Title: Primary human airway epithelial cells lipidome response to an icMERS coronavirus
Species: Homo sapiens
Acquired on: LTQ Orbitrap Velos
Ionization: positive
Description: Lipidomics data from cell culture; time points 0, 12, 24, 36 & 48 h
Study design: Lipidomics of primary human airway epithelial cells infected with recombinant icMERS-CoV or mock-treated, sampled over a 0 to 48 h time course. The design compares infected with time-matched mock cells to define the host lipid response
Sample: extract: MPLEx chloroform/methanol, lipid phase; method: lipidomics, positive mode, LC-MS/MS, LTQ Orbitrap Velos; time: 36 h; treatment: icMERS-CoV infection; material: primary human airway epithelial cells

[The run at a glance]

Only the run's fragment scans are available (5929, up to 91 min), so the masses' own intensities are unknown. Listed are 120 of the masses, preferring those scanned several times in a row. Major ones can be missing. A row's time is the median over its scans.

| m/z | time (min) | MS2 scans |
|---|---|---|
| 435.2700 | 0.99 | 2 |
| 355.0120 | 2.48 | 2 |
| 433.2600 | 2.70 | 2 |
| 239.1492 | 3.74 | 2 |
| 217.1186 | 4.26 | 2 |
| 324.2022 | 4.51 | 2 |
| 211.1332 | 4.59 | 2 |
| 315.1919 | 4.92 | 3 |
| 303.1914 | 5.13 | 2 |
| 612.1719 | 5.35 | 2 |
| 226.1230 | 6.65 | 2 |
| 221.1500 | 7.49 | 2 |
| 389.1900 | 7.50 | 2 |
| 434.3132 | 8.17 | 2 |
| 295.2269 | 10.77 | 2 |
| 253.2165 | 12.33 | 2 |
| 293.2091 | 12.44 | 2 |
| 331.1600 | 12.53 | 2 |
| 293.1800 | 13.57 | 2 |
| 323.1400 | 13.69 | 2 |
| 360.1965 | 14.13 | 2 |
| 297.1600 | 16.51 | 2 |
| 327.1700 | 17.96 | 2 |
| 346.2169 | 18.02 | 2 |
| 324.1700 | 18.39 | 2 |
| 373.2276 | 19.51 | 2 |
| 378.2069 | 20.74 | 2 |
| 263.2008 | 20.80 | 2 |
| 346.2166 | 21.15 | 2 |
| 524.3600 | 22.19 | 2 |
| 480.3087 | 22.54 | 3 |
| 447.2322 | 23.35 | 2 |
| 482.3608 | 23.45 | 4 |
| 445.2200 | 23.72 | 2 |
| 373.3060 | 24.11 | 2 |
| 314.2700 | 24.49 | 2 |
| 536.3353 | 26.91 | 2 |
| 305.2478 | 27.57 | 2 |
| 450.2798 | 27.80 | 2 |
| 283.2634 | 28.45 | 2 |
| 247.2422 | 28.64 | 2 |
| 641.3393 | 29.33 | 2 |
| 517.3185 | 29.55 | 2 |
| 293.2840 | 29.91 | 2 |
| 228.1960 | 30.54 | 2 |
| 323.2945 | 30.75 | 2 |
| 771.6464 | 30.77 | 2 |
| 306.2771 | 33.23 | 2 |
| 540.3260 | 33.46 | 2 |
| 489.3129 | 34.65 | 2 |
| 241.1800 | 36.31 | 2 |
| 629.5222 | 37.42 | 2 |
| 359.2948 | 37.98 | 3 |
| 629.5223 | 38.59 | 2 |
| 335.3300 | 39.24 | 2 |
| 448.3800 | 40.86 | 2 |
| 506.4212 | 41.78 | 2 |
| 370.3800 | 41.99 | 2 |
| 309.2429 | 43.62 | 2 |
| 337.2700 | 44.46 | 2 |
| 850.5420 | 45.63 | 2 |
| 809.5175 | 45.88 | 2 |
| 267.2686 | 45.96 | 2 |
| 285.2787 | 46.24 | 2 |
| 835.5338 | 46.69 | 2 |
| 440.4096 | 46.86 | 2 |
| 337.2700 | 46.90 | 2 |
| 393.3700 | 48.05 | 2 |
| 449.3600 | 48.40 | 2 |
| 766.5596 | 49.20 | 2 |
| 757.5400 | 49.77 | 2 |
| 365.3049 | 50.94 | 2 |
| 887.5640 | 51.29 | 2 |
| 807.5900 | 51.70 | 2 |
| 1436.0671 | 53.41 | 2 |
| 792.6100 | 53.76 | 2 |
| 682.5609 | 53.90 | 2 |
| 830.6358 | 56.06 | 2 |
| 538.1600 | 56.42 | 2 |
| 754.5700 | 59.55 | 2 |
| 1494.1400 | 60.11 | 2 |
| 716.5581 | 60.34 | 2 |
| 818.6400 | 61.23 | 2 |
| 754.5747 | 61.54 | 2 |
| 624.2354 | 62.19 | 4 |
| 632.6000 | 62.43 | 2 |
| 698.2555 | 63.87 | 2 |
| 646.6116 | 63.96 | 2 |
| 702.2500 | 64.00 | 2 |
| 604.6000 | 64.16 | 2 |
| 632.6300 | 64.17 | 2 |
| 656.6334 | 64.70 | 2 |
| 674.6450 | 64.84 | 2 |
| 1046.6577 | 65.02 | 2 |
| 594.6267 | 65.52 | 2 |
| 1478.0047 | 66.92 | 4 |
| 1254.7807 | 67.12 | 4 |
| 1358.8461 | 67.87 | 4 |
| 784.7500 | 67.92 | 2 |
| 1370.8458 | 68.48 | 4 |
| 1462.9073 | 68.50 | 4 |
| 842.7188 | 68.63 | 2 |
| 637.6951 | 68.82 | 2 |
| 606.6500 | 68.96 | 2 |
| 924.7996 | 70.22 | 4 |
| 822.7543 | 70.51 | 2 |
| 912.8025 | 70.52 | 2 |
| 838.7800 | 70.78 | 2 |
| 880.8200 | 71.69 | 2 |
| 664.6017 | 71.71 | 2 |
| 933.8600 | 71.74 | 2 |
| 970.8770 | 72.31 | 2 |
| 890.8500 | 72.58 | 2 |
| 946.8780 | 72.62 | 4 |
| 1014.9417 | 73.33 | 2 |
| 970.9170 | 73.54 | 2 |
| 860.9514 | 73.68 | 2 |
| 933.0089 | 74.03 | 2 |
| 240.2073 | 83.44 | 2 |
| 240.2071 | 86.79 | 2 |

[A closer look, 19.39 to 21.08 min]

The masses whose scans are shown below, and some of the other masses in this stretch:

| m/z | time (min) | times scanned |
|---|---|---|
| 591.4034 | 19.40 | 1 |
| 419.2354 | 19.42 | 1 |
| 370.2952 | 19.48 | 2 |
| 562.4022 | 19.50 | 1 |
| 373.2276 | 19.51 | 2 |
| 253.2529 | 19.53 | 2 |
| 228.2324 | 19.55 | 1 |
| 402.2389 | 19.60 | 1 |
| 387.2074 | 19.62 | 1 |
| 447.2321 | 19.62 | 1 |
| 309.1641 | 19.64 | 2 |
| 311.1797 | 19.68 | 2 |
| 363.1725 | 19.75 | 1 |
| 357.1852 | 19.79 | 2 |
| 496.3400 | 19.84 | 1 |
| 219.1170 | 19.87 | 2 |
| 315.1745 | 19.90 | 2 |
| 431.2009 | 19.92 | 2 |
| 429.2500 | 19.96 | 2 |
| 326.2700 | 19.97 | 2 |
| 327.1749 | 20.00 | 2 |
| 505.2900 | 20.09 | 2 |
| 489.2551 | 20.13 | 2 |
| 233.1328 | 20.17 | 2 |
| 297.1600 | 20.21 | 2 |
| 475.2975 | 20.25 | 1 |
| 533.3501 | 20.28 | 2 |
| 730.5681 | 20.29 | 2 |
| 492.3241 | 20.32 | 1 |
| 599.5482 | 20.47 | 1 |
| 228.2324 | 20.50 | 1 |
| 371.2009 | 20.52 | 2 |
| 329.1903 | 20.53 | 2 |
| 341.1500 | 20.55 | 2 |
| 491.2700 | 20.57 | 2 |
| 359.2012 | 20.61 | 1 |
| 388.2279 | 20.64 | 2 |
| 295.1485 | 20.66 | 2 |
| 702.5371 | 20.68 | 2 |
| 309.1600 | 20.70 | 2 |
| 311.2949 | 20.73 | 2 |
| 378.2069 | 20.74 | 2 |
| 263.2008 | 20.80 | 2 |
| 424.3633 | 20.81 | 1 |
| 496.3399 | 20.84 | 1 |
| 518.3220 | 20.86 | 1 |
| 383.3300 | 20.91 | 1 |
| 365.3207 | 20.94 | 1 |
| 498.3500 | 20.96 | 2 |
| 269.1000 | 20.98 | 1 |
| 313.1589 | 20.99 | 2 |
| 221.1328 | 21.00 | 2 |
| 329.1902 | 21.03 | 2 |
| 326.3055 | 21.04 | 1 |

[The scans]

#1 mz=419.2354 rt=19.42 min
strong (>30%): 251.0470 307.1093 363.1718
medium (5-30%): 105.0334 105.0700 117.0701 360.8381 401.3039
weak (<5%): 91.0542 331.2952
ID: C24H36O4P+; most likely C24H35O4P as [M+H]+. No structure assigned.
Candidates for C24H35O4P [M+H]+, with the chance of each: CC(C)(C)c1ccc(OP(=O)(O)Oc2ccccc2C(C)(C)C)c(C(C)(C)C)c1 0.19 | CC(C)(C)c1ccc(OP(=O)(O)Oc2ccc(C(C)(C)C)cc2C(C)(C)C)cc1 (in silico) 0.05 | not listed 0.76
Annotated peaks: 91.0542: C7H7+ | 105.0334: C7H5O+ | 105.0700: C8H9+ | 117.0701: C9H9+ | 251.0470: C12H12O4P+ | 307.1093: C16H20O4P+ | 363.1718: C20H28O4P+

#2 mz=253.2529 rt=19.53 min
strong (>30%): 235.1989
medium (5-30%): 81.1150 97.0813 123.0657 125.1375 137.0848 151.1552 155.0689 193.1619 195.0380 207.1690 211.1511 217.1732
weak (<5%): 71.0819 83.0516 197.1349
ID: The ion is C17H33O+. A better scan would help confirm this. Much of the strong signal is not assigned to this ion.

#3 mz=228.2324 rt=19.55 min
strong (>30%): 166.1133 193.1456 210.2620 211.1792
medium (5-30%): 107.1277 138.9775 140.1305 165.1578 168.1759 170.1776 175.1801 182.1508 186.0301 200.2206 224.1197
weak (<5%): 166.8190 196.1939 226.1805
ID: Best ion formula, uncertain: C14H30NO+. Much of the strong signal is not assigned to this ion.

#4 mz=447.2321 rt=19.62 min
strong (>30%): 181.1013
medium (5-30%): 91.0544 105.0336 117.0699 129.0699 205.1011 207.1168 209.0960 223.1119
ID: Tentative formulas, best first: C32H31O2+ 0.65; C20H35N2O9+ 0.11. If C32H31O2+: fragment formulas: 223.1119 C16H15O+, 209.0960 C15H13O+, 207.1168 C16H15+, 205.1011 C16H13+, 181.1013 C14H13+, 129.0699 C10H9+, 117.0699 C9H9+, 105.0336 C7H5O+, 91.0544 C7H7+. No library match.

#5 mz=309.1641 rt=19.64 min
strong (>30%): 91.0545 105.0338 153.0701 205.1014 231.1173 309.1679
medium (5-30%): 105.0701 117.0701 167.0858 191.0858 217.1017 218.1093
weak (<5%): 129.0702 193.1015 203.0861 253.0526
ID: The ion is C24H21+.
Annotated peaks: 91.0545: C7H7+ | 105.0701: C8H9+ | 117.0701: C9H9+ | 129.0702: C10H9+ | 153.0701: C12H9+ | 167.0858: C13H11+ | 191.0858: C15H11+ | 193.1015: C15H13+ | 203.0861: C16H11+ | 205.1014: C16H13+ | 217.1017: C17H13+ | 218.1093: C17H14+• | 231.1173: C18H15+

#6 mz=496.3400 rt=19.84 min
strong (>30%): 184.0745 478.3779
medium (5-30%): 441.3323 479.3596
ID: The ion is C24H51NO7P+. Likely class: Glycerophospholipids.
Annotated peaks: 184.0745: C5H15NO4P+ | 441.3323: C22H50O6P+

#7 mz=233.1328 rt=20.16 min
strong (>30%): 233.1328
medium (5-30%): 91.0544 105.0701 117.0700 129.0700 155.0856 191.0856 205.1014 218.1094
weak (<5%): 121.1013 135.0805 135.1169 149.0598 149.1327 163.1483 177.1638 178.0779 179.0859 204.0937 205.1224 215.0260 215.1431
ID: The ion is C18H17+.
Annotated peaks: 91.0544: C7H7+ | 105.0701: C8H9+ | 117.0700: C9H9+ | 129.0700: C10H9+ | 155.0856: C12H11+ | 178.0779: C14H10+• | 179.0859: C14H11+ | 191.0856: C15H11+ | 205.1014: C16H13+ | 218.1094: C17H14+• | 233.1328: precursor

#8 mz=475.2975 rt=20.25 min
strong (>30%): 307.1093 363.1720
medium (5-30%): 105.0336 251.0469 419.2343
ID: C28H44O4P+; most likely C28H43O4P as [M+H]+. No structure assigned. Likely class: Organic phosphoric acids and derivatives.
Candidates for C28H43O4P [M+H]+, with the chance of each: bis(2,4-ditert-butylphenyl) hydrogen phosphate, CC(C)(C)c1ccc(OP(=O)(O)Oc2ccc(C(C)(C)C)cc2C(C)(C)C)c(C(C)(C)C)c1 0.35 | not listed 0.65
Annotated peaks: 105.0336: C7H5O+ | 251.0469: C12H12O4P+ | 307.1093: C16H20O4P+ | 363.1720: C20H28O4P+ | 419.2343: C24H36O4P+

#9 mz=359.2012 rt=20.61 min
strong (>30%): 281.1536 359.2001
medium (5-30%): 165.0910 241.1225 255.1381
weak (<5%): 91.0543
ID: Precursor loses C6H6 to 281.1536. Tentative formulas, best first: C25H27O2+ 0.60. If C25H27O2+: fragment formulas: 281.1536 C19H21O2+, 255.1381 C17H19O2+, 241.1225 C16H17O2+, 165.0910 C10H13O2+, 91.0543 C7H7+. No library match.

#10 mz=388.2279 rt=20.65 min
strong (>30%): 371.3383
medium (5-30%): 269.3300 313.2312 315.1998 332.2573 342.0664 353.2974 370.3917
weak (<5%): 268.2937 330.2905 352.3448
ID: Best ion formula, uncertain: C26H30NO2+. A better scan would help confirm this. Much of the strong signal is not assigned to this ion.

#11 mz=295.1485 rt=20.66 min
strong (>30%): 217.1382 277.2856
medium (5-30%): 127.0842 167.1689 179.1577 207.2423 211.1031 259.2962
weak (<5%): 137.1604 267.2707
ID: Best ion formula, uncertain: C23H19+. A better scan would help confirm this. Much of the strong signal is not assigned to this ion.

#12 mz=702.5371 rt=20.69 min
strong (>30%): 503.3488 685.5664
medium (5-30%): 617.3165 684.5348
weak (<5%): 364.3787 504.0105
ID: The ion is C35H76NO12+. A better scan would help confirm this. Much of the strong signal is not assigned to this ion.

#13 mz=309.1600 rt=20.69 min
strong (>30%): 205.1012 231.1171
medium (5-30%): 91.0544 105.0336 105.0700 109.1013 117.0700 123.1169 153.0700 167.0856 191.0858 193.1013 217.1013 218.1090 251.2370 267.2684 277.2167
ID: Low-mass fragments fit 123.1169 C9H15+, 117.0700 C9H9+, 109.1013 C8H13+, 105.0700 C8H9+, 91.0544 C7H7+. Possible markers: 91.0544 (benzyl or tropylium). No confident formula. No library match.

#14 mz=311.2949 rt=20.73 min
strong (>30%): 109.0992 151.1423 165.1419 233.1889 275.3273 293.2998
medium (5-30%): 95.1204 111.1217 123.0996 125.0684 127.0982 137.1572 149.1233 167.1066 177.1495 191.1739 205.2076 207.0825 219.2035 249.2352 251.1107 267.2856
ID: Best ion formula, uncertain: C20H39O2+. Much of the strong signal is not assigned to this ion.

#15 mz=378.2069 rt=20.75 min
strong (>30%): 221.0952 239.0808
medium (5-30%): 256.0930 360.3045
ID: Best ion formula, uncertain: C24H28NO3+.

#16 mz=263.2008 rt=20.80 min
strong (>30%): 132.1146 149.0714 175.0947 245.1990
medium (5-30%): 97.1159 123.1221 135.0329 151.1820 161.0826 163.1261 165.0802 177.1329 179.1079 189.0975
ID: The ion is C17H27O2+. A better scan would help confirm this. Much of the strong signal is not assigned to this ion.

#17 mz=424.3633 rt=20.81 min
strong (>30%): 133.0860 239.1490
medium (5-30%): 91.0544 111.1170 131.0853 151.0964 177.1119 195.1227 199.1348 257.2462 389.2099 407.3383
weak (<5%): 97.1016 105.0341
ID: [M+NH4]+ of C22H46O6; probably Laureth-5, CCCCCCCCCCCCOCCOCCOCCOCCOCCO or a near isomer.
Annotated peaks: 91.0544: C7H7+ | 97.1016: C7H13+ | 105.0341: C7H5O+ | 111.1170: C8H15+ | 131.0853: C10H11+ | 151.0964: C6H15O4+ | 195.1227: C8H19O5+ | 239.1490: C10H23O6+ | 407.3383: C22H47O6+

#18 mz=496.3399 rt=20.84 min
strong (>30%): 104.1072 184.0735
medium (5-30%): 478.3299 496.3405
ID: Lipid: LPC 16:0 (C24H50NO7P, [M+H]+). The spectrum gives chain length, not branching or attachment site.
Annotated peaks: 104.1072: C5H14NO+ | 184.0735: C5H15NO4P+ | 478.3299: C24H49NO6P+ | 496.3405: precursor

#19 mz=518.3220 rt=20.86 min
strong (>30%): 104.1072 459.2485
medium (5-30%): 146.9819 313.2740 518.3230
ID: Comes out with scan 18, and the two masses fit one molecule, C24H50NO7P, as [M+H]+ there and [M+Na]+ here. Likely the lipid LPC 16:0 (C24H50NO7P, [M+Na]+).
Annotated peaks: 104.1072: C5H14NO+ | 146.9819: C2H5NaO4P+ | 313.2740: C19H37O3+ | 459.2485: C21H41NaO7P+ | 518.3230: precursor

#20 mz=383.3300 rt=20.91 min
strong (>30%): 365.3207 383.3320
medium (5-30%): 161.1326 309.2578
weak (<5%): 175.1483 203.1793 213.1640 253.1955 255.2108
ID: The ion is C27H43O+. Likely class: Steroids and steroid derivatives.
Candidates, with the chance of each: 7-dehydrodesmosterol, CC(C)=CCCC(C)C1CCC2C3=CC=C4CC(O)CCC4(C)C3CCC21C as [M+H]+ 0.37 | cholesta-5,7-dien-3beta,25-diol, CC(CCCC(C)(C)O)C1CCC2C3=CC=C4CC(O)CCC4(C)C3CCC21C as [M+H-H2O]+ 0.04 | not listed 0.59
Annotated peaks: 161.1326: C12H17+ | 175.1483: C13H19+ | 203.1793: C15H23+ | 213.1640: C16H21+ | 253.1955: C19H25+ | 255.2108: C19H27+ | 309.2578: C23H33+ | 365.3207: C27H41+ | 383.3320: precursor

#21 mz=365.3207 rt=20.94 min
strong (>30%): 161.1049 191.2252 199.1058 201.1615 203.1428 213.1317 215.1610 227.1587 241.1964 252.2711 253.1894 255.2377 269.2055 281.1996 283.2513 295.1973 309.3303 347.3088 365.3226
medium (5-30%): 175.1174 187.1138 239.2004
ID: Best ion formula, uncertain: C27H41+. Another ion of the same compound would help confirm this. Much of the strong signal is not assigned to this ion.

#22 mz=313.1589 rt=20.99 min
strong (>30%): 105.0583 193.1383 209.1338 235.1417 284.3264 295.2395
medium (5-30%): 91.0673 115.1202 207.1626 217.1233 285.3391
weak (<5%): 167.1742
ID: The ion is C23H21O+. A better scan would help confirm this. Much of the strong signal is not assigned to this ion.

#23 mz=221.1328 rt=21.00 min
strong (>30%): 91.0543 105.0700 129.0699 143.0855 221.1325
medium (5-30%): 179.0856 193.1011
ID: The ion is C17H17+.
Annotated peaks: 91.0543: C7H7+ | 105.0700: C8H9+ | 129.0699: C10H9+ | 143.0855: C11H11+ | 179.0856: C14H11+ | 193.1011: C15H13+ | 221.1325: precursor

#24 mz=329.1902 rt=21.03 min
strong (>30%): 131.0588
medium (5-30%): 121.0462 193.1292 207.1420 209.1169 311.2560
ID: Best ion formula, uncertain: C24H25O+. A better scan would help confirm this. Much of the strong signal is not assigned to this ion.

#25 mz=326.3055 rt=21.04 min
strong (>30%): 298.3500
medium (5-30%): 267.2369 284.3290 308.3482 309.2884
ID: Best ion formula, uncertain: C20H40NO2+. Much of the strong signal is not assigned to this ion.

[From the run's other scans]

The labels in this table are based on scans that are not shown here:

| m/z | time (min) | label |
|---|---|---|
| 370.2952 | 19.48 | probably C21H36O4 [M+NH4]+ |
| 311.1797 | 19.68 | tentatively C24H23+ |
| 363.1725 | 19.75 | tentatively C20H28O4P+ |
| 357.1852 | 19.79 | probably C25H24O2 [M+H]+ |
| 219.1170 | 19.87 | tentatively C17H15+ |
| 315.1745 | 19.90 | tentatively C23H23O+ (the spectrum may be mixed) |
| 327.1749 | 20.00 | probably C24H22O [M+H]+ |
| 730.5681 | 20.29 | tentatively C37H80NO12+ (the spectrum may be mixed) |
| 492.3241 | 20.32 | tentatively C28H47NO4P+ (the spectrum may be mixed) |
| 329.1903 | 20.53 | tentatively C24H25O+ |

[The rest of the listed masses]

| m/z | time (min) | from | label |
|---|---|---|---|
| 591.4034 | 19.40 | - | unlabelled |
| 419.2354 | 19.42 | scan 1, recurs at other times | probably C24H35O4P [M+H]+ (perhaps background, or a peak's tail) |
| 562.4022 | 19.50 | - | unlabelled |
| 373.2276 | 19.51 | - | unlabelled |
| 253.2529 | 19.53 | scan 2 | probably C17H33O+ (the spectrum may be mixed) |
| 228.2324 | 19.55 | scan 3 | tentatively C14H30NO+ (the spectrum may be mixed) |
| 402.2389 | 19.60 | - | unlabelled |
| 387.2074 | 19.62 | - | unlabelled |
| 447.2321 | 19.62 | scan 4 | unlabelled |
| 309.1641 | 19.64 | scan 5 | C24H21+ |
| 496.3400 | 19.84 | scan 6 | C24H51NO7P+ |
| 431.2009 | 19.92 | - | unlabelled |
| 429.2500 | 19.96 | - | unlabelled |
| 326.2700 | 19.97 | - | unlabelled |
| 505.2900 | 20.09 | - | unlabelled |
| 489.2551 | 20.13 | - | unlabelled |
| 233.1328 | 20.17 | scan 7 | C18H17+ |
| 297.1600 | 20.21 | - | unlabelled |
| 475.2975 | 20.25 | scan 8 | probably C28H43O4P [M+H]+ |
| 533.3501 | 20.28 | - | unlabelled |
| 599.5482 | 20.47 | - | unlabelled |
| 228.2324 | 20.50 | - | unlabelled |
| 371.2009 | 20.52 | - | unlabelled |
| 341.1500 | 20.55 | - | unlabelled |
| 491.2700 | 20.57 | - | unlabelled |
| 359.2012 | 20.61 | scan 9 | unlabelled |
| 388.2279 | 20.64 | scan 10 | tentatively C26H30NO2+ (the spectrum may be mixed) |
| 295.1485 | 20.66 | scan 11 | tentatively C23H19+ (the spectrum may be mixed) |
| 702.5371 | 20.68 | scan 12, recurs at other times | probably C35H76NO12+ (the spectrum may be mixed) (perhaps background, or a peak's tail) |
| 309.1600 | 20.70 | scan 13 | unlabelled |
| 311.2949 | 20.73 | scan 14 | tentatively C20H39O2+ (the spectrum may be mixed) |
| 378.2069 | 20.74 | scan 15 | tentatively C24H28NO3+ |
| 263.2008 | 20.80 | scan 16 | probably C17H27O2+ (the spectrum may be mixed) |
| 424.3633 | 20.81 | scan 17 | likely Laureth-5 or an isomer, C22H46O6 [M+NH4]+, usually a lab contaminant |
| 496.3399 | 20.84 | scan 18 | LPC 16:0, C24H50NO7P [M+H]+ |
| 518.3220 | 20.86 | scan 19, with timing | probably [M+Na]+ of the molecule that gives 496.3399 (LPC 16:0) |
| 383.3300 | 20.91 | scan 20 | C27H43O+ |
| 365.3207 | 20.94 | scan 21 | tentatively C27H41+ (the spectrum may be mixed) |
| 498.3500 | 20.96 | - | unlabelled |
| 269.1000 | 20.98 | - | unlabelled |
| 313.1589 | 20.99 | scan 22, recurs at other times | probably C23H21O+ (the spectrum may be mixed) (perhaps background, or a peak's tail) |
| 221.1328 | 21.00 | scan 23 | C17H17+ |
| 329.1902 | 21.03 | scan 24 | tentatively C24H25O+ (the spectrum may be mixed) |
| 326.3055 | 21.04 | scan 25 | tentatively C20H40NO2+ (the spectrum may be mixed) |

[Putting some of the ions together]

- At 20.84 min, 2 masses probably come from one molecule, LPC 16:0 (C24H50NO7P): 496.3399 [M+H]+ and 518.3220 [M+Na]+.